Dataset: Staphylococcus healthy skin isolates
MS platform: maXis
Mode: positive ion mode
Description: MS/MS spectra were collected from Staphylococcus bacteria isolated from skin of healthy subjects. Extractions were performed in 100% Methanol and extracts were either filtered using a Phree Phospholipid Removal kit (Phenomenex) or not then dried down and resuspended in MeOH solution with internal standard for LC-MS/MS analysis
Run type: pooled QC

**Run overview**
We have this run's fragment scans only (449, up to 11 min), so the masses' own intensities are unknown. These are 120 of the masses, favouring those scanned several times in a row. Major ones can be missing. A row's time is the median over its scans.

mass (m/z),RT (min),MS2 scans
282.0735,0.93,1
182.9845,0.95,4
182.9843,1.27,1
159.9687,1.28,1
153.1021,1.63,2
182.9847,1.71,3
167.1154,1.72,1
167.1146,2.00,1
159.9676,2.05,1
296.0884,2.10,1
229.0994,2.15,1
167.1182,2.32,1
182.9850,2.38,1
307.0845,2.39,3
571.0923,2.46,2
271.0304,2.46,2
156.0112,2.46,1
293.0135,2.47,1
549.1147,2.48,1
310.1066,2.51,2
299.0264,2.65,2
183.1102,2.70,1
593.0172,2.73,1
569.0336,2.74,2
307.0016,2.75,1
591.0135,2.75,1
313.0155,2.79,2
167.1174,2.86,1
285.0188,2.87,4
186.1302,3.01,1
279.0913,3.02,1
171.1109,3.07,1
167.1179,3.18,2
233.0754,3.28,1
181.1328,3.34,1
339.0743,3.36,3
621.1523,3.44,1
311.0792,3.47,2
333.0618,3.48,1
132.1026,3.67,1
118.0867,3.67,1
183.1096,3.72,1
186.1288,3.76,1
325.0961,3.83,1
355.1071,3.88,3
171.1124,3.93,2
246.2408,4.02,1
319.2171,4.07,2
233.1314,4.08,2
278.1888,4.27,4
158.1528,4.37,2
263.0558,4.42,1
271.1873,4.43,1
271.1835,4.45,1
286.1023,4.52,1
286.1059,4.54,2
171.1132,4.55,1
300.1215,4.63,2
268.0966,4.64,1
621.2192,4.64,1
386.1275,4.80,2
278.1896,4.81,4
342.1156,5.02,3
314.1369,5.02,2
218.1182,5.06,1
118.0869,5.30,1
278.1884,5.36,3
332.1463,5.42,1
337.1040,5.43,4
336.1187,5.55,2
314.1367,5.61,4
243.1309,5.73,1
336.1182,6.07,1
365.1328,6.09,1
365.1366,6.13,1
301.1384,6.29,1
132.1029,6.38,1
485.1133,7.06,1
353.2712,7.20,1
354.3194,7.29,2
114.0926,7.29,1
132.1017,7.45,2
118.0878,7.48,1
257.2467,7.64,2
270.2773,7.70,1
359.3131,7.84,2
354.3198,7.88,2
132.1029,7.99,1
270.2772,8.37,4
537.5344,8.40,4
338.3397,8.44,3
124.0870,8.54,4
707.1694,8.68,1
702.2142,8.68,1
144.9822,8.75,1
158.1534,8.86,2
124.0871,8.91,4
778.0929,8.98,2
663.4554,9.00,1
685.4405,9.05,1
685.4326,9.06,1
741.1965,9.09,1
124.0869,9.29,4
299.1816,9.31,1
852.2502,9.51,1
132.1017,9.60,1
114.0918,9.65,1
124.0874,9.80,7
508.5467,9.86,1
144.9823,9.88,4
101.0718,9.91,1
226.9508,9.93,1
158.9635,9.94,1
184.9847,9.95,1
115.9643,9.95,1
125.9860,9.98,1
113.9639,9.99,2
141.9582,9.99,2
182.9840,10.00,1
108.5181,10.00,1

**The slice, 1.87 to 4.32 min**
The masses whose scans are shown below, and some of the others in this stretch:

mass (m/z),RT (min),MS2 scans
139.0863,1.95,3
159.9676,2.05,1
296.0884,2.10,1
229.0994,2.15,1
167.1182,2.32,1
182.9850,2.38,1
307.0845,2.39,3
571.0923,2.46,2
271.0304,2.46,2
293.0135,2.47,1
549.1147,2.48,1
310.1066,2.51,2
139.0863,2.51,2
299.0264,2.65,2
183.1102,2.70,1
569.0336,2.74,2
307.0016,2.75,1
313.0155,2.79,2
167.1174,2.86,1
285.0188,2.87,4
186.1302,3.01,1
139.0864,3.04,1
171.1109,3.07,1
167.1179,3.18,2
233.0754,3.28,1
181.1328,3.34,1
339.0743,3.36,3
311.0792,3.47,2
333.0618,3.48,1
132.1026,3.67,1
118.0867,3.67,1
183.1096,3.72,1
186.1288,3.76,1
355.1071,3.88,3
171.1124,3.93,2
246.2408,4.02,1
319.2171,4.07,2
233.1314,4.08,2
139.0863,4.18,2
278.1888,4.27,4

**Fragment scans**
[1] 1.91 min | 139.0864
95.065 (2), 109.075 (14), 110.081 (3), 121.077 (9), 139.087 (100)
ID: Ion formula C7H11N2O+; adduct and structure open. Confidence 0.99.
Peak formulas, by exact mass:
- 109.075 C6H9N2+
- 121.077 C7H9N2+
- 139.087 C7H11N2O+ (precursor)

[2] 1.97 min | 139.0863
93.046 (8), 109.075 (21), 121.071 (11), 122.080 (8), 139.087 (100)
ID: Likely formula C7H10N2O ([M+H]+, ion C7H11N2O+). Confidence 0.90.
Structure candidates for C7H10N2O [M+H]+, most likely first:
- 0.09 2-(3-methylpyrazin-2-yl)ethanol, Cc1nccnc1CCO
- 0.09 (1-ethenyl-5-methylpyrazol-4-yl)methanol, C=Cn1ncc(CO)c1C
- 0.03 [3-(methylamino)-4-pyridinyl]methanol, CNc1cnccc1CO (in silico)
- 0.79 something else
Peak formulas, by exact mass:
- 93.046 C5H5N2+
- 109.075 C6H9N2+
- 139.087 C7H11N2O+ (precursor)

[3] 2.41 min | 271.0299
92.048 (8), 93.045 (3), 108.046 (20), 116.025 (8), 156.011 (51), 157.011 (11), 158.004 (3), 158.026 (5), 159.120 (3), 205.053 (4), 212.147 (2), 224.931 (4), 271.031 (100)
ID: [M+H]+ of sulfamethizole (C9H10N4O2S2); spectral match. Cc1nnc(NS(=O)(=O)c2ccc(N)cc2)s1 No standard was run, so an isomer is possible. Compound class: Benzenoids > Benzene and substituted derivatives.
Peak formulas, by exact mass:
- 92.048 C6H6N+ from *c1ccc(N)cc1
- 108.046 C6H6NO+
- 156.011 C6H6NO2S+ from *S(=O)(=O)c1ccc(N)cc1
- 271.031 C9H11N4O2S2+ (precursor)

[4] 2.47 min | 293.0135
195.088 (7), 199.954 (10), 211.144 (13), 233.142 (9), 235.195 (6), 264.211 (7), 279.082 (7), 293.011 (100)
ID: Comes out with scan 3, and together they fit one molecule, C9H10N4O2S2, as [M+H]+ there and [M+Na]+ here. The ion is then C9H10N4NaO2S2+.

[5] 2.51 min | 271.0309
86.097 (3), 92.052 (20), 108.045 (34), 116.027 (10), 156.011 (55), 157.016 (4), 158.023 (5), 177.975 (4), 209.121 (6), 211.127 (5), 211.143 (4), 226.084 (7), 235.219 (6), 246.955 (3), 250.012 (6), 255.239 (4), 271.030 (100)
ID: [M+H]+ of C9H10N4O2S2, probably sulfamethizole, Cc1nnc(NS(=O)(=O)c2ccc(N)cc2)s1. Confidence 0.89. Class: Benzene and substituted derivatives.
Structure candidates for C9H10N4O2S2 [M+H]+, most likely first:
- 0.89 sulfamethizole, Cc1nnc(NS(=O)(=O)c2ccc(N)cc2)s1
- 0.11 something else
Peak formulas, by exact mass:
- 108.045 C6H6NO+
- 116.027 C3H6N3S+
- 156.011 C6H6NO2S+ from *S(=O)(=O)c1ccc(N)cc1
- 177.975 C3H4N3O2S2+
- 271.030 C9H11N4O2S2+ (precursor)

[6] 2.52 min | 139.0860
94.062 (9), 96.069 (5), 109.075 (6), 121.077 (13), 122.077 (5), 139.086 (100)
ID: Likely formula C7H10N2O ([M+H]+, ion C7H11N2O+). Confidence 0.90.
Structure candidates for C7H10N2O [M+H]+, most likely first:
- 0.14 (4-amino-5-methyl-3-pyridinyl)methanol, Cc1cncc(CO)c1N
- 0.06 [1-(1H-imidazol-2-yl)cyclopropyl]methanol, OCC1(c2ncc[nH]2)CC1
- 0.04 2-amino-1-pyridin-3-ylethanol, NCC(O)c1cccnc1
- 0.76 something else
Peak formulas, by exact mass:
- 109.075 C6H9N2+
- 121.077 C7H9N2+
- 139.086 C7H11N2O+ (precursor)

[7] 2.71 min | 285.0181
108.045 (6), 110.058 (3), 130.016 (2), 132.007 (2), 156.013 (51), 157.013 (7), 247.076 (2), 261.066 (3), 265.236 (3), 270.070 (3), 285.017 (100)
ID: [M+H]+ of C10H9ClN4O2S, probably Sulfachloropyridazine, Nc1ccc(S(=O)(=O)Nc2ccc(Cl)nn2)cc1. Confidence 0.87. Class: Benzene and substituted derivatives.
Structure candidates for C10H9ClN4O2S [M+H]+, most likely first:
- 0.87 Sulfachloropyridazine, Nc1ccc(S(=O)(=O)Nc2ccc(Cl)nn2)cc1
- 0.04 Sulfaclozine, Nc1ccc(S(=O)(=O)Nc2cncc(Cl)n2)cc1
- 0.09 something else
Peak formulas, by exact mass:
- 108.045 C6H6NO+
- 130.016 C4H5ClN3+ from *Nc1ccc(Cl)nn1
- 156.013 C6H6NO2S+ from *S(=O)(=O)c1ccc(N)cc1
- 285.017 C10H10ClN4O2S+ (precursor)

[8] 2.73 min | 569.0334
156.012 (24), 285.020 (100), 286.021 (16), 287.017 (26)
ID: Ion formula C20H19Cl2N8O4S2+; adduct and structure open. Confidence 0.99. Class: Benzene and substituted derivatives.

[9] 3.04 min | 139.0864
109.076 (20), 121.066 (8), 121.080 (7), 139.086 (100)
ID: Likely formula C7H10N2O ([M+H]+, ion C7H11N2O+). Confidence 0.90.
Structure candidates for C7H10N2O [M+H]+, most likely first:
- 0.07 (1-ethenyl-3-methylpyrazol-4-yl)methanol, C=Cn1cc(CO)c(C)n1
- 0.05 2-(1H-imidazol-2-yl)but-3-en-1-ol, C=CC(CO)c1ncc[nH]1
- 0.03 5-(3-methyloxetan-3-yl)-1H-imidazole, CC1(c2cnc[nH]2)COC1
- 0.85 something else
Peak formulas, by exact mass:
- 109.076 C6H9N2+
- 139.086 C7H11N2O+ (precursor)

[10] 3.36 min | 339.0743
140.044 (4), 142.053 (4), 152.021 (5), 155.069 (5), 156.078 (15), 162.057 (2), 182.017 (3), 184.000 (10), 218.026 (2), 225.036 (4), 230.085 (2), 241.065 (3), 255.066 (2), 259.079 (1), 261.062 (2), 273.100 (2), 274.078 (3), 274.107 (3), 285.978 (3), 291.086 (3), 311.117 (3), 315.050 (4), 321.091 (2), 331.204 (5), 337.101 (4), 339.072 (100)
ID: Best ion formula, uncertain: C13H15N4O5S+. This scan alone may not settle the call. Confidence 0.73.
Structure candidates for C13H14N4O5S [M+H]+, most likely first:
- 0.07 COc1cc(NS(=O)(=O)c2ccc(NC=O)cc2)nc(OC)n1
- 0.07 COc1cc(OC)nc(NS(=O)(=O)c2ccc(NC=O)cc2)n1 (in silico)
- 0.86 something else
Peak formulas, by exact mass:
- 140.044 C5H6N3O2+
- 218.026 C11H8NO2S+
- 241.065 C10H13N2O3S+
- 259.079 C12H11N4O3+
- 273.100 C13H13N4O3+
- 339.072 C13H15N4O5S+ (precursor)

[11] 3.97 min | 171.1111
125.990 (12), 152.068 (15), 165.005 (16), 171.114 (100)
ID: Best ion formula, uncertain: C8H15N2O2+. May be an in-source fragment.

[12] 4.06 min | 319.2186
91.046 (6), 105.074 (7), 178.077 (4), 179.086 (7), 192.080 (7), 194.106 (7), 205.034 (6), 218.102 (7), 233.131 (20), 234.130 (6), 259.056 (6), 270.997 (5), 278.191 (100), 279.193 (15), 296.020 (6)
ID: Candidate ion formulas, none certain: C22H27N2+ 0.28. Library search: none.

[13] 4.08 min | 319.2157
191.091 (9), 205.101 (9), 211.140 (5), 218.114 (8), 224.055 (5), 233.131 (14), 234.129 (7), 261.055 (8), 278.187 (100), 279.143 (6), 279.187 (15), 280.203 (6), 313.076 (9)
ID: Best ion formula, uncertain: C22H27N2+. This ion alone may not settle the call. Confidence 0.87.
Peak formulas, by exact mass:
- 205.101 C16H13+
- 233.131 C18H17+
- 234.129 C17H16N+
- 278.187 C20H24N+
- 279.187 C19H23N2+
- 280.203 C20H26N+

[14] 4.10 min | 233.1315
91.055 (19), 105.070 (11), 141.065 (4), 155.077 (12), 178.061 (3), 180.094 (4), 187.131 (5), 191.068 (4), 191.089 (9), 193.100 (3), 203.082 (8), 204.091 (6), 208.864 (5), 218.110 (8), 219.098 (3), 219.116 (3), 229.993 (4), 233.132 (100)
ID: Best ion formula, uncertain: C18H17+.

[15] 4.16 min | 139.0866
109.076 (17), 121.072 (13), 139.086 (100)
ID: Likely formula C7H10N2O ([M+H]+, ion C7H11N2O+). This scan alone may not settle the call. Confidence 0.85.
Peak formulas, by exact mass:
- 109.076 C6H9N2+
- 139.086 C7H11N2O+ (precursor)

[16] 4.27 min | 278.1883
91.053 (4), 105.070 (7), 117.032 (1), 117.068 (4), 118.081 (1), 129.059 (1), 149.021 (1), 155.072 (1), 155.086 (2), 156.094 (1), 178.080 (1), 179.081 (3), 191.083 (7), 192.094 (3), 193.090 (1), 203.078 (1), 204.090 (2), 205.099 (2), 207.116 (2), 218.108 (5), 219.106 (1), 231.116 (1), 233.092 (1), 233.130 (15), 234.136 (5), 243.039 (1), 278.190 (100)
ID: Ion formula C20H24N+; adduct and structure open. Confidence 1.00. Class: Dibenzocycloheptenes.
Peak formulas, by exact mass:
- 91.053 C7H7+
- 105.070 C8H9+
- 117.068 C9H9+
- 155.086 C12H11+
- 191.083 C15H11+
- 205.099 C16H13+
- 207.116 C16H15+
- 233.130 C18H17+
- 278.190 C20H24N+ (precursor)

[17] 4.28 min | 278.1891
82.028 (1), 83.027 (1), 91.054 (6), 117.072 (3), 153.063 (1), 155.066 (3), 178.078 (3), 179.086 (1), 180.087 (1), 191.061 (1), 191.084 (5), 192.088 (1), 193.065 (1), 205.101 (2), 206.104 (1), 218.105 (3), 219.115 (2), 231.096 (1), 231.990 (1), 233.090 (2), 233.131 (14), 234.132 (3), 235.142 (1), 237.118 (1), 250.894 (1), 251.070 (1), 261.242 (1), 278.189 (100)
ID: Ion formula C20H24N+; adduct and structure open. Confidence 1.00. Class: Dibenzocycloheptenes.
Peak formulas, by exact mass:
- 91.054 C7H7+
- 179.086 C14H11+
- 191.084 C15H11+
- 205.101 C16H13+
- 219.115 C17H15+
- 233.131 C18H17+
- 278.189 C20H24N+ (precursor)

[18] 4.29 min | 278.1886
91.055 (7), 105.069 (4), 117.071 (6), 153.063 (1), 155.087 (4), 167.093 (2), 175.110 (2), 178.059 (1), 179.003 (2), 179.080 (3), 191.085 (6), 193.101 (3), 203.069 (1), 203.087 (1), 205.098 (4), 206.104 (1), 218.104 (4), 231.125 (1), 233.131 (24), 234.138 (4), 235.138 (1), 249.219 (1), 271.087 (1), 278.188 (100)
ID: Ion formula C20H24N+; adduct and structure open. Confidence 1.00. Class: Dibenzocycloheptenes.
Peak formulas, by exact mass:
- 91.055 C7H7+
- 105.069 C8H9+
- 117.071 C9H9+
- 155.087 C12H11+
- 191.085 C15H11+
- 193.101 C15H13+
- 233.131 C18H17+
- 278.188 C20H24N+ (precursor)

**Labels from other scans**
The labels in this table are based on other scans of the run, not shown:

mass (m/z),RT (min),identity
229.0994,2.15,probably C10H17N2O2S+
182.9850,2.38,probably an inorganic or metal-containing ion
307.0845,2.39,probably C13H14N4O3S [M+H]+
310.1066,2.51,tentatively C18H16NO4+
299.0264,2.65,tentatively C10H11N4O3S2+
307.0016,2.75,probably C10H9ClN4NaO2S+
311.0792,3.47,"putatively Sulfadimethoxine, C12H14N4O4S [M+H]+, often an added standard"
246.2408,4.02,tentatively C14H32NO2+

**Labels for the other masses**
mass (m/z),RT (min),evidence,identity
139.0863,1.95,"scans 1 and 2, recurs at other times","probably C7H10N2O [M+H]+ (perhaps background, or a peak's tail)"
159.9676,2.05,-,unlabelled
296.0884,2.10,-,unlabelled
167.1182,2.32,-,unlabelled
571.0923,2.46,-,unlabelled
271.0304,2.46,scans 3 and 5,"putatively sulfamethizole, C9H10N4O2S2 [M+H]+, often an added standard"
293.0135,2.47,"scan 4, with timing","probably [M+Na]+ of the molecule that gives 271.0304 (putatively sulfamethizole), often an added standard"
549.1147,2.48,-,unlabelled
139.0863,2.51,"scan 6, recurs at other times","probably C7H10N2O [M+H]+ (perhaps background, or a peak's tail)"
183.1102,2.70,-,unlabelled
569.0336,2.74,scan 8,C20H19Cl2N8O4S2+
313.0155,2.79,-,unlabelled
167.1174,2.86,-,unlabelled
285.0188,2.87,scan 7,"likely Sulfachloropyridazine, C10H9ClN4O2S [M+H]+, often an added standard"
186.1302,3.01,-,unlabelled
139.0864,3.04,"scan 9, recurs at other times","probably C7H10N2O [M+H]+ (perhaps background, or a peak's tail)"
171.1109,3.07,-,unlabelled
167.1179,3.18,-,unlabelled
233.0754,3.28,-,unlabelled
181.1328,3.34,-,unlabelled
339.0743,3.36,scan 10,tentatively C13H15N4O5S+
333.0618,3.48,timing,"probably [M+Na]+ of the molecule that gives 311.0792 (putatively Sulfadimethoxine), often an added standard"
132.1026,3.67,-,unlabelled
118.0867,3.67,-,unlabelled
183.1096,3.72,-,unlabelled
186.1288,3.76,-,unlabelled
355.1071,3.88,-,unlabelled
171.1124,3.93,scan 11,tentatively C8H15N2O2+
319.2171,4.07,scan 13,tentatively C22H27N2+
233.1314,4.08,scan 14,tentatively C18H17+
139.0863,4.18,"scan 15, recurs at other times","probably C7H10N2O [M+H]+ (perhaps background, or a peak's tail)"
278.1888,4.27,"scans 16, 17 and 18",C20H24N+

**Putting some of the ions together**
- At 2.46 min, 2 masses probably come from one molecule, putatively sulfamethizole (C9H10N4O2S2), often an added standard: 271.0304 [M+H]+ and 293.0135 [M+Na]+.
- At 3.47 min, 2 masses probably come from one molecule, putatively Sulfadimethoxine (C12H14N4O4S), often an added standard: 311.0792 [M+H]+ and 333.0618 [M+Na]+.